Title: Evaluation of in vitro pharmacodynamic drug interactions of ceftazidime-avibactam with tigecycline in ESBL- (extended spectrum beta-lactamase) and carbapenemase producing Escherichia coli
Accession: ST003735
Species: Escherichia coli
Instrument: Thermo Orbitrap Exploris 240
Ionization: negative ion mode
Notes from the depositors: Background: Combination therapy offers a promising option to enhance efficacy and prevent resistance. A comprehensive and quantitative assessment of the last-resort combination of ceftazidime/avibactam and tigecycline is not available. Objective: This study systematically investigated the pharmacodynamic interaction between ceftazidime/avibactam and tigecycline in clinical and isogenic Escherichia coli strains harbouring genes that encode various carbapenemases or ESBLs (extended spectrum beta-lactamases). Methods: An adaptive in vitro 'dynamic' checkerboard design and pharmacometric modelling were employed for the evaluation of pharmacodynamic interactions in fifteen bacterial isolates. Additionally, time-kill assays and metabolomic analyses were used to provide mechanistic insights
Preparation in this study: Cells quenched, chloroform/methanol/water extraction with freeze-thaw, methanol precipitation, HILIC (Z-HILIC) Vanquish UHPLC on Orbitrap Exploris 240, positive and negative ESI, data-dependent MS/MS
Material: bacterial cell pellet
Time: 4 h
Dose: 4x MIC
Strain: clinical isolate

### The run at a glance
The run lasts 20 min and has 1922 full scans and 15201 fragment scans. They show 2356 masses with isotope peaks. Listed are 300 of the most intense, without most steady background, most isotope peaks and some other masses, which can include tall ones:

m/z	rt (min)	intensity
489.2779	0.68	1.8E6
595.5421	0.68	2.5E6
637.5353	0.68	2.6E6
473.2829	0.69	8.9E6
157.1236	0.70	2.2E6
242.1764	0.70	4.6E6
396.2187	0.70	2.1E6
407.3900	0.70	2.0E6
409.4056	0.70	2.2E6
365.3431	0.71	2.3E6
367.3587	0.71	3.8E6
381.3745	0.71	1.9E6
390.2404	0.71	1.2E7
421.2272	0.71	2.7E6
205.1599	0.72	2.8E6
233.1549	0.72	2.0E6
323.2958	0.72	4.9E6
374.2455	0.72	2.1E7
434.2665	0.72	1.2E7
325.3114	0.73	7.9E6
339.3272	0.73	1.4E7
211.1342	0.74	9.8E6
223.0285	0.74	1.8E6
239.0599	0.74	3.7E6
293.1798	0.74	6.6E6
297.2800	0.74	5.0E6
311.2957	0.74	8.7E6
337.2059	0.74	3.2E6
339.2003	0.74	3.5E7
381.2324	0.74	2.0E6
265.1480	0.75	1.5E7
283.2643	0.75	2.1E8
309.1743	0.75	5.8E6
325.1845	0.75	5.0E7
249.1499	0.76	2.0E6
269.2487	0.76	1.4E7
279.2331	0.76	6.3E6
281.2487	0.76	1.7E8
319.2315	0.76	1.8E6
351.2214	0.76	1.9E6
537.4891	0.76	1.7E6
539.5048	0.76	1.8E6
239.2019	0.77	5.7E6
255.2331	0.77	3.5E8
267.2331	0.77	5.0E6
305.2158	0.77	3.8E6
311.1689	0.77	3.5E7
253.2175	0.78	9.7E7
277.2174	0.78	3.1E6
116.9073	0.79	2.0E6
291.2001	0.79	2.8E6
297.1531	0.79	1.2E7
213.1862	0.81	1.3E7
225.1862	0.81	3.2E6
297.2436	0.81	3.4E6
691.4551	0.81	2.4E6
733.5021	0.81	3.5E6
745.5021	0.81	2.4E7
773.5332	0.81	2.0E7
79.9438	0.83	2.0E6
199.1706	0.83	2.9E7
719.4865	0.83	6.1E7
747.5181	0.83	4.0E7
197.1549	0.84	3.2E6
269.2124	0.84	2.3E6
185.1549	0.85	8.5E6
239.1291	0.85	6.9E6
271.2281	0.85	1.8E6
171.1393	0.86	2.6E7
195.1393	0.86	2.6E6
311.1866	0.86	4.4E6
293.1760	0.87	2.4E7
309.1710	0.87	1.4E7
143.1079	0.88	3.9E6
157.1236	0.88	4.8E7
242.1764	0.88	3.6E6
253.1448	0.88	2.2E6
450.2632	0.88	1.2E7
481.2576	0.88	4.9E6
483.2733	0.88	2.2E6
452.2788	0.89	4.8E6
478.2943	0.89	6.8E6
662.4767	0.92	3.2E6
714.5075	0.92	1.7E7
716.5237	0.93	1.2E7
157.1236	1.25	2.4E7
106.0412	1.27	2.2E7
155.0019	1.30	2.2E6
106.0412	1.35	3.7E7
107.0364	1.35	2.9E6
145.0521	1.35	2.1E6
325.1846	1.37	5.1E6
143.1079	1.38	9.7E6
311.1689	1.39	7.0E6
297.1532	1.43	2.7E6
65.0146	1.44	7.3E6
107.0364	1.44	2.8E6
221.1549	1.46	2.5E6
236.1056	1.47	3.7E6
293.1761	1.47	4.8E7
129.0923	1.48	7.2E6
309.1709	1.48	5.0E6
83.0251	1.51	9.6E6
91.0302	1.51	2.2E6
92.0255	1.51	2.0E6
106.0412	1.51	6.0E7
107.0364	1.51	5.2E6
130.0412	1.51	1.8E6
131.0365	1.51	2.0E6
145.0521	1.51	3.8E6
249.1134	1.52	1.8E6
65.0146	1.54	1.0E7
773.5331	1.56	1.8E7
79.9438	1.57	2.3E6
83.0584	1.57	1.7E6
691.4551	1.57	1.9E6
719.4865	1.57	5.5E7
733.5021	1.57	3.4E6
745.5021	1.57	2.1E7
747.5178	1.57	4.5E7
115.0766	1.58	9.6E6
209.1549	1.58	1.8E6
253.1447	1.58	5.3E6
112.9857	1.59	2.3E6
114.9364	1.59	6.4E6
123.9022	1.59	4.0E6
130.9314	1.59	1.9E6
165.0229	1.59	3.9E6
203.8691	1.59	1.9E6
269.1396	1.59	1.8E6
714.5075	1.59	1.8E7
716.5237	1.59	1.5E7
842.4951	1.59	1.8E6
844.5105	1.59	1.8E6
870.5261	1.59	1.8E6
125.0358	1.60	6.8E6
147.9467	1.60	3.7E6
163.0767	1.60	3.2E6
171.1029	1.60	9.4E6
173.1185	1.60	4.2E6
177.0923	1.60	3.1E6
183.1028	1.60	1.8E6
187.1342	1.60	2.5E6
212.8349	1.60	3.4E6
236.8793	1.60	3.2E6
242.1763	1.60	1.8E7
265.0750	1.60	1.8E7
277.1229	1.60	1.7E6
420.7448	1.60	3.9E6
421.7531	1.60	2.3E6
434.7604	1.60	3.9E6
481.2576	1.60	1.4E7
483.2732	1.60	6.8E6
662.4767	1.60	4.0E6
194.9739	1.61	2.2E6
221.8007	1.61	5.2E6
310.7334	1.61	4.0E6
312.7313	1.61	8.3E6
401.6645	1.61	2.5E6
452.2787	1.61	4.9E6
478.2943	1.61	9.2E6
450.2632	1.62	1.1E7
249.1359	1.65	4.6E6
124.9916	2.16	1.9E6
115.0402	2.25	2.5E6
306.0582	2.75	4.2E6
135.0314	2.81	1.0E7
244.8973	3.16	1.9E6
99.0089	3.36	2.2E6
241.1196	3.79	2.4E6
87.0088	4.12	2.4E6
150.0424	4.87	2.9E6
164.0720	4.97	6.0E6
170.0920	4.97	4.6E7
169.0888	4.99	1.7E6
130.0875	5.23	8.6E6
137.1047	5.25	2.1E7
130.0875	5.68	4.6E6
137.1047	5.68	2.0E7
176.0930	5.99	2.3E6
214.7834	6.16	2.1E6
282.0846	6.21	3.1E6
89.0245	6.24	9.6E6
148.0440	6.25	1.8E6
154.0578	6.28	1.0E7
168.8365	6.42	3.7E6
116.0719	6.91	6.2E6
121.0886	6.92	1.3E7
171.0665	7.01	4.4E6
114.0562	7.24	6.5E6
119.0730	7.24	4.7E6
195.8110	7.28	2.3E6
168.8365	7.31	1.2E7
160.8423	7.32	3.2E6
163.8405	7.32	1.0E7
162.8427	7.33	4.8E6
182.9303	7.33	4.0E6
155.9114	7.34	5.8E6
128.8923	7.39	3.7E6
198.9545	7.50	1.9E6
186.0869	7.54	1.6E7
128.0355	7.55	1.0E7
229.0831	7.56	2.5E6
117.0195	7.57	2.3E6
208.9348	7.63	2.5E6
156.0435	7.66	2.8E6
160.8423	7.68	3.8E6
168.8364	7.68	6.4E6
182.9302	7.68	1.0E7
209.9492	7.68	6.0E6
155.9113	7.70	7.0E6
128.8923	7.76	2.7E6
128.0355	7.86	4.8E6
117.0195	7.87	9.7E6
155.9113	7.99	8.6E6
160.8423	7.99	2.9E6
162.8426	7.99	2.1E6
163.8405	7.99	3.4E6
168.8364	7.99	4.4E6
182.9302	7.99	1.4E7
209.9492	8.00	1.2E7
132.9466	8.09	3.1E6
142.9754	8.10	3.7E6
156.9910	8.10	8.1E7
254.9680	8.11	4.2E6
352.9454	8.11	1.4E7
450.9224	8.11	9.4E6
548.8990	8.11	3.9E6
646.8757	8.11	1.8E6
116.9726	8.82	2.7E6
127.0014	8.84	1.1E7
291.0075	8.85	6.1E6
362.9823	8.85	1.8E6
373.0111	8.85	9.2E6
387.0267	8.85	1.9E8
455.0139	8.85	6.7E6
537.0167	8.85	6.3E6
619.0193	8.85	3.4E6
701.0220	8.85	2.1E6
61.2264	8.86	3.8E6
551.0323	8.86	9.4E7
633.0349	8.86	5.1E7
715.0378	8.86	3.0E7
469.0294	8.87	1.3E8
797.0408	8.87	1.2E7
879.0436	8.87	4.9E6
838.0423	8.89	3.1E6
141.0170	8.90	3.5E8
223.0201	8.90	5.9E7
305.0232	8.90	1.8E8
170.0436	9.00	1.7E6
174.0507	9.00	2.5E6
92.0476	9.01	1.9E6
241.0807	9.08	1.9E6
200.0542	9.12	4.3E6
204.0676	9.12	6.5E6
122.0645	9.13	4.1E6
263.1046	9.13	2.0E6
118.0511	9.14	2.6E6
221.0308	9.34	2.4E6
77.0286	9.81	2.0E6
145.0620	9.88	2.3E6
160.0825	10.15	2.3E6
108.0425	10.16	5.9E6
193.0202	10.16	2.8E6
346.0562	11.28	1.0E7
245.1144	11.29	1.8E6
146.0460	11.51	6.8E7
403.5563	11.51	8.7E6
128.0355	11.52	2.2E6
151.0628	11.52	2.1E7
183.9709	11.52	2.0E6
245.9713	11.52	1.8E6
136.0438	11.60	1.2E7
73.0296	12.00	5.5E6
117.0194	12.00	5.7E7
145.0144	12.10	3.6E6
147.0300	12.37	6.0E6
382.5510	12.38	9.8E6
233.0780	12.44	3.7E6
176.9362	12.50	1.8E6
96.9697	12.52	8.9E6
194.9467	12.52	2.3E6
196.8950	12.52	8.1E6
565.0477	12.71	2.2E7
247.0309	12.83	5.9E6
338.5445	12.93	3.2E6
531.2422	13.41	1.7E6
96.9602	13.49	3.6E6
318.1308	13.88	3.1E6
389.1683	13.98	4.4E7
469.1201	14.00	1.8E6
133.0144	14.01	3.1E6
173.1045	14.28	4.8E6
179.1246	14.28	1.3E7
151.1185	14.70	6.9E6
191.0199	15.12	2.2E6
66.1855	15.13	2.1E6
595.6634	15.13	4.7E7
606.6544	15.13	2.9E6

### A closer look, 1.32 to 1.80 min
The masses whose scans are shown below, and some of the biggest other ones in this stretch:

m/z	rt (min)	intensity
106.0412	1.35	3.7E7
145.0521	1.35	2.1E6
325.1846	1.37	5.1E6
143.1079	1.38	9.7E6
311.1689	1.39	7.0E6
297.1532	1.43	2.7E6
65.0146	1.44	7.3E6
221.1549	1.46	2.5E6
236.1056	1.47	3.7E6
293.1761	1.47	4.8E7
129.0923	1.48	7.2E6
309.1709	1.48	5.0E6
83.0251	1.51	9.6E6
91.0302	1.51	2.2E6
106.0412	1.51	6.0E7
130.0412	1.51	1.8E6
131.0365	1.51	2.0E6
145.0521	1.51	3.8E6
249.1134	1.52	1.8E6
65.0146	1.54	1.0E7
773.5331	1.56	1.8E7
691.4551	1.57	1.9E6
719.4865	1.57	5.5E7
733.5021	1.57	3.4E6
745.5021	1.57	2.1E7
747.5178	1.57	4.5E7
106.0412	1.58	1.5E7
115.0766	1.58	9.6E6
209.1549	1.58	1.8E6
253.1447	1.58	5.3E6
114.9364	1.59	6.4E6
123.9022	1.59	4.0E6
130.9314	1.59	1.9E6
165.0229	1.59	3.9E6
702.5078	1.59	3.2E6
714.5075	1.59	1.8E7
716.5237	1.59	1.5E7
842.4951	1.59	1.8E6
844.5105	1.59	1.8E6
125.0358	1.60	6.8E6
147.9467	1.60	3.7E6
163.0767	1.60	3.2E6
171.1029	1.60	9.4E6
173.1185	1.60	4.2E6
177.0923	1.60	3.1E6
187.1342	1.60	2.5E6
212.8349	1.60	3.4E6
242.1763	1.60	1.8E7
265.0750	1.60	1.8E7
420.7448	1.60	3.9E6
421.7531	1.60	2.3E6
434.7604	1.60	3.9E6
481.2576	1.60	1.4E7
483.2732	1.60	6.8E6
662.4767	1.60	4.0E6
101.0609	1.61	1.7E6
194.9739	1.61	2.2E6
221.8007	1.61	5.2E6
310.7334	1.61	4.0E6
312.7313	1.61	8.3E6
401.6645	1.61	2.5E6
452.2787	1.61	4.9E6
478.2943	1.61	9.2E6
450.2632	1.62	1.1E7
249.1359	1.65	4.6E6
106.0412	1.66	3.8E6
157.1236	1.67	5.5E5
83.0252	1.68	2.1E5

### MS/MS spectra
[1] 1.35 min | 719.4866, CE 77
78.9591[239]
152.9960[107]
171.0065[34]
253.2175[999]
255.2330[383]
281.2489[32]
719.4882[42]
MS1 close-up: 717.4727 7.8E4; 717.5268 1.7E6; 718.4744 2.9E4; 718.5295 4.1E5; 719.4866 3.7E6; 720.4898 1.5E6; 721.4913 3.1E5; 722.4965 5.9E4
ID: The fragments point to phosphatidylglycerol (or its isomer BMP): PG 16:0_16:1, C38H73O10P, [M-H]-.
Assigned peaks:
- 719.4882 = C38H72O10P- precursor
- 255.2330 = C16H31O2-
- 253.2175 = C16H29O2-
- 152.9960 = C3H6O5P-
- 78.9591 = O3P-

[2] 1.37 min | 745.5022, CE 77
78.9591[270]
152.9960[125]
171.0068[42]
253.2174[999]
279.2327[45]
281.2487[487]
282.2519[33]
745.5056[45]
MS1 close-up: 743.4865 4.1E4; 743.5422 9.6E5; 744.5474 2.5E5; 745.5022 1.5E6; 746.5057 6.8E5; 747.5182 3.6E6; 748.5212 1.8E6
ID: [M-H]- of PG 16:1_18:1, C40H75O10P (rule-based lipid annotation).
Assigned peaks:
- 745.5056 = C40H74O10P- precursor
- 281.2487 = C18H33O2-
- 279.2327 = C18H31O2-
- 253.2174 = C16H29O2-
- 171.0068 = C3H8O6P-
- 152.9960 = C3H6O5P-
- 78.9591 = O3P-

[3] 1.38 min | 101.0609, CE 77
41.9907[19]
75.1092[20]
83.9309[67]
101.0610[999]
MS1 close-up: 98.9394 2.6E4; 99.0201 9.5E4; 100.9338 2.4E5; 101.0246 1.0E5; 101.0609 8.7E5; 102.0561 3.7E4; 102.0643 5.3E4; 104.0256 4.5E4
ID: Ion formula C5H9O2-; adduct and structure open.

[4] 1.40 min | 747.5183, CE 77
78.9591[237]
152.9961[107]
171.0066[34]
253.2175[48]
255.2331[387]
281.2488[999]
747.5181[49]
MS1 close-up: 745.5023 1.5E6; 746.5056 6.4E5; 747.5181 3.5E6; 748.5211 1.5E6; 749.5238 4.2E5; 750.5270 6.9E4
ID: Lipid: PG 16:0_18:1 (C40H77O10P, [M-H]-).
Assigned peaks:
- 747.5181 = C40H76O10P- precursor
- 281.2488 = C18H33O2-
- 255.2331 = C16H31O2-
- 253.2175 = C16H29O2-
- 152.9961 = C3H6O5P-
- 78.9591 = O3P-

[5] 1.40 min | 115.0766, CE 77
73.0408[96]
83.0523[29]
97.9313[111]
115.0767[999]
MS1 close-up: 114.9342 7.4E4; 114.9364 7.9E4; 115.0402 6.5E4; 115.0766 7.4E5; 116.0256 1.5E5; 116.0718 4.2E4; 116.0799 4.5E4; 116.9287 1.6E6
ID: Ion formula C6H11O2-; adduct and structure open. A better scan would help confirm this.

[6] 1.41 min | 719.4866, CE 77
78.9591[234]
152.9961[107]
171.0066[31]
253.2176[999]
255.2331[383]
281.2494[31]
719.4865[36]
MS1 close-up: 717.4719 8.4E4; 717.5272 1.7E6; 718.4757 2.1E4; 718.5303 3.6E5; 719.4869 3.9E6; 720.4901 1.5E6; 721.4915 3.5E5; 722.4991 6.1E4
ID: Lipid: PG 16:0_16:1 (C38H73O10P, [M-H]-).
Assigned peaks:
- 719.4865 = C38H72O10P- precursor
- 255.2331 = C16H31O2-
- 253.2176 = C16H29O2-
- 152.9961 = C3H6O5P-
- 78.9591 = O3P-

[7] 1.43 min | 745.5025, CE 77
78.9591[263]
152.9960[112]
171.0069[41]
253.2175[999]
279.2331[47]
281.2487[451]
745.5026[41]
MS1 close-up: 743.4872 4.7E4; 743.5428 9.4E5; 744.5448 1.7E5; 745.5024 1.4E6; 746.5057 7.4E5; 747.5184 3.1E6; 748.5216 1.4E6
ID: The fragments point to phosphatidylglycerol (or its isomer BMP): PG 16:1_18:1, C40H75O10P, [M-H]-.
Assigned peaks:
- 745.5026 = C40H74O10P- precursor
- 281.2487 = C18H33O2-
- 279.2331 = C18H31O2-
- 253.2175 = C16H29O2-
- 171.0069 = C3H8O6P-
- 152.9960 = C3H6O5P-
- 78.9591 = O3P-

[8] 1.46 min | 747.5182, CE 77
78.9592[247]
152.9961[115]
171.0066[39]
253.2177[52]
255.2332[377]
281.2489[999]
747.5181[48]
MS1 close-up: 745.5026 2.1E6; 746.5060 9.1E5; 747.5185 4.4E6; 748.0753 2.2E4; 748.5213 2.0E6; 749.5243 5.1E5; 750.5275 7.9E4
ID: Level 3: PG 16:0_18:1 | C40H77O10P | [M-H]-.
Assigned peaks:
- 747.5181 = C40H76O10P- precursor
- 281.2489 = C18H33O2-
- 255.2332 = C16H31O2-
- 253.2177 = C16H29O2-
- 152.9961 = C3H6O5P-
- 78.9592 = O3P-

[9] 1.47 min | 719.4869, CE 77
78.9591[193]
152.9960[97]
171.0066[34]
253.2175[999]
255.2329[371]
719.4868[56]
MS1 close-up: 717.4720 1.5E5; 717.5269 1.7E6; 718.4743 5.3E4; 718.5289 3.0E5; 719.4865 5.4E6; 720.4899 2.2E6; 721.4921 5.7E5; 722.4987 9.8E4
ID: Level 3: PG 16:0_16:1 | C38H73O10P | [M-H]-.
Assigned peaks:
- 719.4868 = C38H72O10P- precursor
- 255.2329 = C16H31O2-
- 253.2175 = C16H29O2-
- 152.9960 = C3H6O5P-
- 78.9591 = O3P-

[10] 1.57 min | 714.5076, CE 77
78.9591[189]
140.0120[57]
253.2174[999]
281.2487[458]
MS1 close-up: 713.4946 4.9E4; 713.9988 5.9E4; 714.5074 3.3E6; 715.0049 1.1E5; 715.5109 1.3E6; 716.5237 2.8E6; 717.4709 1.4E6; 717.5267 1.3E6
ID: The fragments point to phosphatidylethanolamine: PE 16:1_18:1, C39H74NO8P, [M-H]-.
Assigned peaks:
- 281.2487 = C18H33O2-
- 253.2174 = C16H29O2-
- 140.0120 = C2H7NO4P-
- 78.9591 = O3P-

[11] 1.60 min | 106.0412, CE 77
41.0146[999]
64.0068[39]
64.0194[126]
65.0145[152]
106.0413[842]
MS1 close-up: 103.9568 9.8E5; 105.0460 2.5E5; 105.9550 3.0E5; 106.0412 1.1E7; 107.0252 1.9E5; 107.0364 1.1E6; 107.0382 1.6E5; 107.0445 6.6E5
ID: Likely formula C5H5N3 ([M-H]-, ion C5H4N3-).
Assigned peaks:
- 106.0413 = C5H4N3- precursor
- 65.0145 = C3HN2- loss of C2H3N
- 64.0194 = C4H2N- loss of CH2N2
Possible structures for C5H5N3 [M-H]- (probability):
- 5-ethynyl-1H-imidazol-2-amine, C#Cc1cnc(N)[nH]1 0.11
- CC(CC#N)=NC#N (in silico) 0.04
- none of these 0.85

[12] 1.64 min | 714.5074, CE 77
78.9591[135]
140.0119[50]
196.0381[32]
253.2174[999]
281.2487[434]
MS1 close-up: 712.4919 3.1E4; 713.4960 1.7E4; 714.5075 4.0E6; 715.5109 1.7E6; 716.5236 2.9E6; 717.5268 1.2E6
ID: Level 3: PE 16:1_18:1 | C39H74NO8P | [M-H]-.
Assigned peaks:
- 281.2487 = C18H33O2-
- 253.2174 = C16H29O2-
- 140.0119 = C2H7NO4P-
- 78.9591 = O3P-

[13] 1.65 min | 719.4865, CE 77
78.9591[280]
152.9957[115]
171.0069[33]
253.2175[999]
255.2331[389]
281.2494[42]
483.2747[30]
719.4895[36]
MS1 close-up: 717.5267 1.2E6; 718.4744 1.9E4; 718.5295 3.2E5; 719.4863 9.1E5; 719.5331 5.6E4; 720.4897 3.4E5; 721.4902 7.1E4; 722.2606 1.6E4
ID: Lipid: PG 16:0_16:1 (C38H73O10P, [M-H]-).
Assigned peaks:
- 719.4895 = C38H72O10P- precursor
- 281.2494 = C18H33O2-
- 255.2331 = C16H31O2-
- 253.2175 = C16H29O2-
- 152.9957 = C3H6O5P-
- 78.9591 = O3P-

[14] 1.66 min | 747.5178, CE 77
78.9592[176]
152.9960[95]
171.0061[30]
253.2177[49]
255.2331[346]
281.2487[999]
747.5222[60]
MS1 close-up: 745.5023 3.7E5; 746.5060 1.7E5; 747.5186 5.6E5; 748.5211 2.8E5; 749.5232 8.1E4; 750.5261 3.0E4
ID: The fragments point to phosphatidylglycerol (or its isomer BMP): PG 16:0_18:1, C40H77O10P, [M-H]-.
Assigned peaks:
- 747.5222 = C40H76O10P- precursor
- 281.2487 = C18H33O2-
- 255.2331 = C16H31O2-
- 253.2177 = C16H29O2-
- 152.9960 = C3H6O5P-
- 78.9592 = O3P-

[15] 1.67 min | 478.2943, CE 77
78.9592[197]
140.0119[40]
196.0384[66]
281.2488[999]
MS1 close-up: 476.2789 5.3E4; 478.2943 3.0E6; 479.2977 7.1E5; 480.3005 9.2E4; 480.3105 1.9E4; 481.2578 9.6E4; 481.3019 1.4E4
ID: Fragments are those of a lysophosphatidylethanolamine. Mass fits LPE 18:1, C23H46NO7P, as [M-H]-.
Assigned peaks:
- 281.2488 = C18H33O2-
- 196.0384 = C5H11NO5P-
- 78.9592 = O3P-

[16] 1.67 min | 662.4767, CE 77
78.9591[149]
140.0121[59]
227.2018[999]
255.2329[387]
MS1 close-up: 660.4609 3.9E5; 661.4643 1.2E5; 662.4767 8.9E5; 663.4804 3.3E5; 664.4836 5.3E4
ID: PE 14:0_16:0, C35H70NO8P, [M-H]-; phosphatidylethanolamine by its class-specific fragments. Branching and the place of the chain on the backbone are not determined.
Assigned peaks:
- 255.2329 = C16H31O2-
- 227.2018 = C14H27O2-
- 140.0121 = C2H7NO4P-
- 78.9591 = O3P-

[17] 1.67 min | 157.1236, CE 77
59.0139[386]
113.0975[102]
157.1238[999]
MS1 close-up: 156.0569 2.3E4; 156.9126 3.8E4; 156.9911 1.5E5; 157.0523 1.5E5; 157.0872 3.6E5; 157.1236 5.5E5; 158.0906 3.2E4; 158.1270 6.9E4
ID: Ion formula C9H17O2-; adduct and structure open. Possibly formed in the source.
Assigned peaks:
- 157.1238 = C9H17O2- precursor
- 113.0975 = C7H13O- loss of C2H4O
- 59.0139 = C2H3O2- loss of C7H14

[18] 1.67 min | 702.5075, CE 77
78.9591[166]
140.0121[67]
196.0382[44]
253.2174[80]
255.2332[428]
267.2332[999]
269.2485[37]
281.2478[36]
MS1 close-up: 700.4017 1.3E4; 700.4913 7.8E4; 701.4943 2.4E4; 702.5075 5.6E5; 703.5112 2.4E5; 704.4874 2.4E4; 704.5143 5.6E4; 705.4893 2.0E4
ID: [M-H]- of PE 16:0_17:1, C38H74NO8P (rule-based lipid annotation). Chain lengths come from the fragments; sn-positions and double-bond positions are open.
Assigned peaks:
- 267.2332 = C17H31O2-
- 255.2332 = C16H31O2-
- 253.2174 = C16H29O2-
- 196.0382 = C5H11NO5P-
- 140.0121 = C2H7NO4P-
- 78.9591 = O3P-

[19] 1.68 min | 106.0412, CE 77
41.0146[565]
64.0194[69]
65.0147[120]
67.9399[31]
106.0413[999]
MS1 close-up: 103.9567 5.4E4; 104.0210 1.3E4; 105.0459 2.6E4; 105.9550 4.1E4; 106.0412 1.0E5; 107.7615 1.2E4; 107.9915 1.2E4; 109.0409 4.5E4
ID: Likely formula C5H5N3 ([M-H]-, ion C5H4N3-).
Assigned peaks:
- 106.0413 = C5H4N3- precursor
- 65.0147 = C3HN2- loss of C2H3N
- 64.0194 = C4H2N- loss of CH2N2
Possible structures for C5H5N3 [M-H]- (probability):
- 5-ethynyl-1H-imidazol-2-amine, C#Cc1cnc(N)[nH]1 0.11
- CC(CC#N)=NC#N (in silico) 0.04
- none of these 0.85

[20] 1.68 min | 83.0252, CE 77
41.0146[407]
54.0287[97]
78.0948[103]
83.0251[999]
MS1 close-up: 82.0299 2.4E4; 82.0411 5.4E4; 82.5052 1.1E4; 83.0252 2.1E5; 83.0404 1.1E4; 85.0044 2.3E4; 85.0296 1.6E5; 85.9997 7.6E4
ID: Ion formula C3H3N2O-; adduct and structure open.
Possible structures for C3H4N2O [M-H]- (probability):
- 1,3-Dihydroimidazol-2-one, O=c1[nH]cc[nH]1 0.28
- Cyanoacetamide, N#CCC(N)=O 0.04
- 4H-1,3-oxazol-5-imine, N=C1CN=CO1 0.04
- none of these 0.64

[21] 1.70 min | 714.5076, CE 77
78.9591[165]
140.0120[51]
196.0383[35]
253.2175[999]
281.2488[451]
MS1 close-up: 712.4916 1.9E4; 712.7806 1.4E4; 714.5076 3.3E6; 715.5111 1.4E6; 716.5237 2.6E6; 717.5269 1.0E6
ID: Level 3: PE 16:1_18:1 | C39H74NO8P | [M-H]-. Chain lengths come from the fragments; sn-positions and double-bond positions are open.
Assigned peaks:
- 281.2488 = C18H33O2-
- 253.2175 = C16H29O2-
- 140.0120 = C2H7NO4P-
- 78.9591 = O3P-

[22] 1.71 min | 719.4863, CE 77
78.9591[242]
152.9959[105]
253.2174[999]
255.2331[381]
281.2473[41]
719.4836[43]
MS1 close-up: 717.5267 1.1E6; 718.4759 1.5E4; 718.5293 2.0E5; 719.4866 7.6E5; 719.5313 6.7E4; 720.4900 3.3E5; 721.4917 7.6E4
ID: phosphatidylglycerol (or its isomer BMP); PG 16:0_16:1; C38H73O10P; [M-H]-. Chain lengths come from the fragments; sn-positions and double-bond positions are open.
Assigned peaks:
- 719.4836 = C38H72O10P- precursor
- 255.2331 = C16H31O2-
- 253.2174 = C16H29O2-
- 152.9959 = C3H6O5P-
- 78.9591 = O3P-

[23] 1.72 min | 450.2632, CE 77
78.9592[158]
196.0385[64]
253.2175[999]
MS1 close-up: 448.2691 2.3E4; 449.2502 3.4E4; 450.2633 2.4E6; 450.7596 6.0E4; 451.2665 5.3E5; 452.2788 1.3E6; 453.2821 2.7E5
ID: Fragments are those of a lysophosphatidylethanolamine. Mass fits LPE 16:1, C21H42NO7P, as [M-H]-.
Assigned peaks:
- 253.2175 = C16H29O2-
- 196.0385 = C5H11NO5P-
- 78.9592 = O3P-

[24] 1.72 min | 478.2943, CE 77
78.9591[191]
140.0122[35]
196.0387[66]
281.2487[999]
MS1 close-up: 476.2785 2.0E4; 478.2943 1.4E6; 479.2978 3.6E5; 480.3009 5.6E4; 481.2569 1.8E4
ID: [M-H]- of LPE 18:1, C23H46NO7P (rule-based lipid annotation). The chain is known only by its carbons and double bonds.
Assigned peaks:
- 281.2487 = C18H33O2-
- 196.0387 = C5H11NO5P-
- 78.9591 = O3P-

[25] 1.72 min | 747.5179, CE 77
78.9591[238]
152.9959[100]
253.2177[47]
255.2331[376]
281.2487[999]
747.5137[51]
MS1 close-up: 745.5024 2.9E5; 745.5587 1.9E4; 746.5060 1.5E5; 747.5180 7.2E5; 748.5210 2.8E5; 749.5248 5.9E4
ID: phosphatidylglycerol (or its isomer BMP); PG 16:0_18:1; C40H77O10P; [M-H]-.
Assigned peaks:
- 747.5137 = C40H76O10P- precursor
- 281.2487 = C18H33O2-
- 255.2331 = C16H31O2-
- 253.2177 = C16H29O2-
- 152.9959 = C3H6O5P-
- 78.9591 = O3P-

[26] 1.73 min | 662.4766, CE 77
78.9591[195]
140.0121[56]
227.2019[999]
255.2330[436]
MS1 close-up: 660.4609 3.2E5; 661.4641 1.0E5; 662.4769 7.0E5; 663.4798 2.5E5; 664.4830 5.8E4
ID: The fragments point to phosphatidylethanolamine: PE 14:0_16:0, C35H70NO8P, [M-H]-.
Assigned peaks:
- 255.2330 = C16H31O2-
- 227.2019 = C14H27O2-
- 140.0121 = C2H7NO4P-
- 78.9591 = O3P-

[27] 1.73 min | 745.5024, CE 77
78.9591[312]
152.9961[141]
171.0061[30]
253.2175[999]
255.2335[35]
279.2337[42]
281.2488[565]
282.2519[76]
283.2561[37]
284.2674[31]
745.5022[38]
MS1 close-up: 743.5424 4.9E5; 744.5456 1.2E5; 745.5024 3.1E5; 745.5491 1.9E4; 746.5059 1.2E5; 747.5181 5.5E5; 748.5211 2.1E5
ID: PG 16:1_18:1, C40H75O10P, [M-H]-; phosphatidylglycerol (or its isomer BMP) by its class-specific fragments.
Assigned peaks:
- 745.5022 = C40H74O10P- precursor
- 281.2488 = C18H33O2-
- 279.2337 = C18H31O2-
- 253.2175 = C16H29O2-
- 152.9961 = C3H6O5P-
- 78.9591 = O3P-

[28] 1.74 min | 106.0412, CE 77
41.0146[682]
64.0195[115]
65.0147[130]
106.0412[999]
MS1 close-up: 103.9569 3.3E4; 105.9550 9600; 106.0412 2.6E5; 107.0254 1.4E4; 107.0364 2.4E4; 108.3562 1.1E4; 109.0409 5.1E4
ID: Likely formula C5H5N3 ([M-H]-, ion C5H4N3-).
Assigned peaks:
- 106.0412 = C5H4N3- precursor
- 65.0147 = C3HN2- loss of C2H3N
- 64.0195 = C4H2N- loss of CH2N2
Possible structures for C5H5N3 [M-H]- (probability):
- 5-ethynyl-1H-imidazol-2-amine, C#Cc1cnc(N)[nH]1 0.11
- CC(CC#N)=NC#N (in silico) 0.04
- none of these 0.85

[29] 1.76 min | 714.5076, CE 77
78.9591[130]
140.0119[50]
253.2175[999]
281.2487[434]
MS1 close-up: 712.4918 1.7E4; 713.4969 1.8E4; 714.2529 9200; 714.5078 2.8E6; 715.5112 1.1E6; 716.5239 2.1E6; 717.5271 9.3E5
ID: phosphatidylethanolamine; PE 16:1_18:1; C39H74NO8P; [M-H]-.
Assigned peaks:
- 281.2487 = C18H33O2-
- 253.2175 = C16H29O2-
- 140.0119 = C2H7NO4P-
- 78.9591 = O3P-

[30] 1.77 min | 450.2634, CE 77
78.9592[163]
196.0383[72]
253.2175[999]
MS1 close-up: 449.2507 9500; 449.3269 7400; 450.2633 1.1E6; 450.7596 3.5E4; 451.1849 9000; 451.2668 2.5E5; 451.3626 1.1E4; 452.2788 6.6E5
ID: [M-H]- of LPE 16:1, C21H42NO7P (rule-based lipid annotation).
Assigned peaks:
- 253.2175 = C16H29O2-
- 196.0383 = C5H11NO5P-
- 78.9592 = O3P-

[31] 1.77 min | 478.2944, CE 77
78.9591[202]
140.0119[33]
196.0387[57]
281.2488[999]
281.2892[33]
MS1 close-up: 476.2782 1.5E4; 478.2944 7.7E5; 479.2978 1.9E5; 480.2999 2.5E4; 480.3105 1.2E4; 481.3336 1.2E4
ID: Fragments are those of a lysophosphatidylethanolamine. Mass fits LPE 18:1, C23H46NO7P, as [M-H]-.
Assigned peaks:
- 281.2488 = C18H33O2-
- 196.0387 = C5H11NO5P-
- 78.9591 = O3P-

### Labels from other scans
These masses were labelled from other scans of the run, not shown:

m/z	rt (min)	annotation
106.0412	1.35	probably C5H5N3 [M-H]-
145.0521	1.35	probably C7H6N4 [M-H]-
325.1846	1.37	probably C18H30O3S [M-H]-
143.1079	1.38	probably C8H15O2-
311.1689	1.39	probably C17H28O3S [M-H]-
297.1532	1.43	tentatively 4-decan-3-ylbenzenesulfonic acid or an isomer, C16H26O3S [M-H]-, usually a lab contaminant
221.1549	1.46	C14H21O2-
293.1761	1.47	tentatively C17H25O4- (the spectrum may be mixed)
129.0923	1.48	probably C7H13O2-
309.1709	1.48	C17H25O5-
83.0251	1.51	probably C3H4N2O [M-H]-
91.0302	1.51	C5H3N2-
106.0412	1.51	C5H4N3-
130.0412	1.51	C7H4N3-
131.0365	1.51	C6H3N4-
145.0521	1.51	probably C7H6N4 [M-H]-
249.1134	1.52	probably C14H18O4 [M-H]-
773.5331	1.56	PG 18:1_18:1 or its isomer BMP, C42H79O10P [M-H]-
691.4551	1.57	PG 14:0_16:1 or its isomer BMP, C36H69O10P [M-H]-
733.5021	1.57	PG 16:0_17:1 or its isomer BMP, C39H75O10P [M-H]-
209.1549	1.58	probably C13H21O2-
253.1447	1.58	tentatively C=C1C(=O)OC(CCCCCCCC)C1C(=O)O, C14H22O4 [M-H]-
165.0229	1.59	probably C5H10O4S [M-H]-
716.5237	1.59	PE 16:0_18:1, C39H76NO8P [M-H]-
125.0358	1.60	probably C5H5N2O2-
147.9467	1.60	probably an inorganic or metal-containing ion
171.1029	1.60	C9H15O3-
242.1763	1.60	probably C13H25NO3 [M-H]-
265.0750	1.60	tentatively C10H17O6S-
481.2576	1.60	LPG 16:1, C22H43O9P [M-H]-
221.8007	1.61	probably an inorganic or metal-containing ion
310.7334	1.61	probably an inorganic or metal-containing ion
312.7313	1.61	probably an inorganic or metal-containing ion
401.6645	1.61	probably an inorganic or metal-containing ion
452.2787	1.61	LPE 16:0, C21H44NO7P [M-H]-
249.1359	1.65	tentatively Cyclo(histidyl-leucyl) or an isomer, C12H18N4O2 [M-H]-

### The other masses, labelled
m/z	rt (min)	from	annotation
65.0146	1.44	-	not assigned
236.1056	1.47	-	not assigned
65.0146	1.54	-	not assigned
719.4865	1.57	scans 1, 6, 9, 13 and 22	PG 16:0_16:1 or its isomer BMP, C38H73O10P [M-H]-
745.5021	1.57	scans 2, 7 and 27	PG 16:1_18:1 or its isomer BMP, C40H75O10P [M-H]-
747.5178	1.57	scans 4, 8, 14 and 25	PG 16:0_18:1 or its isomer BMP, C40H77O10P [M-H]-
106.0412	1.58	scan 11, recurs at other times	probably C5H5N3 [M-H]- (perhaps background, or a peak's tail)
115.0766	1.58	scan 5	probably C6H11O2-
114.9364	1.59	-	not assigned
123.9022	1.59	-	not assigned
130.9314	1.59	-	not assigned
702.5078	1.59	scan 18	PE 16:0_17:1, C38H74NO8P [M-H]-
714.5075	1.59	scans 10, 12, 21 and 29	PE 16:1_18:1, C39H74NO8P [M-H]-
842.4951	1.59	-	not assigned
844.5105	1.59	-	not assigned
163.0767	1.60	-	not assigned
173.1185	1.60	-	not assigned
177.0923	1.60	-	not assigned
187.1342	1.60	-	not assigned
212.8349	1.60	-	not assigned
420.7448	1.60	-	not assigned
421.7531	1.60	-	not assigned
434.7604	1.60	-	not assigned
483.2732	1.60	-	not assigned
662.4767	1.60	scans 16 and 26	PE 14:0_16:0, C35H70NO8P [M-H]-
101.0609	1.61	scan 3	probably C5H9O2-
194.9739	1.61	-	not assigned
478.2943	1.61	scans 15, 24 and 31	LPE 18:1, C23H46NO7P [M-H]-
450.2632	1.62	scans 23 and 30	LPE 16:1, C21H42NO7P [M-H]-
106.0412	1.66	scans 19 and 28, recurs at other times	probably C5H5N3 [M-H]- (perhaps background, or a peak's tail)
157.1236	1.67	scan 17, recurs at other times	C9H17O2- (perhaps background, or a peak's tail)
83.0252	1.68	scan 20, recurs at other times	C3H3N2O- (perhaps background, or a peak's tail)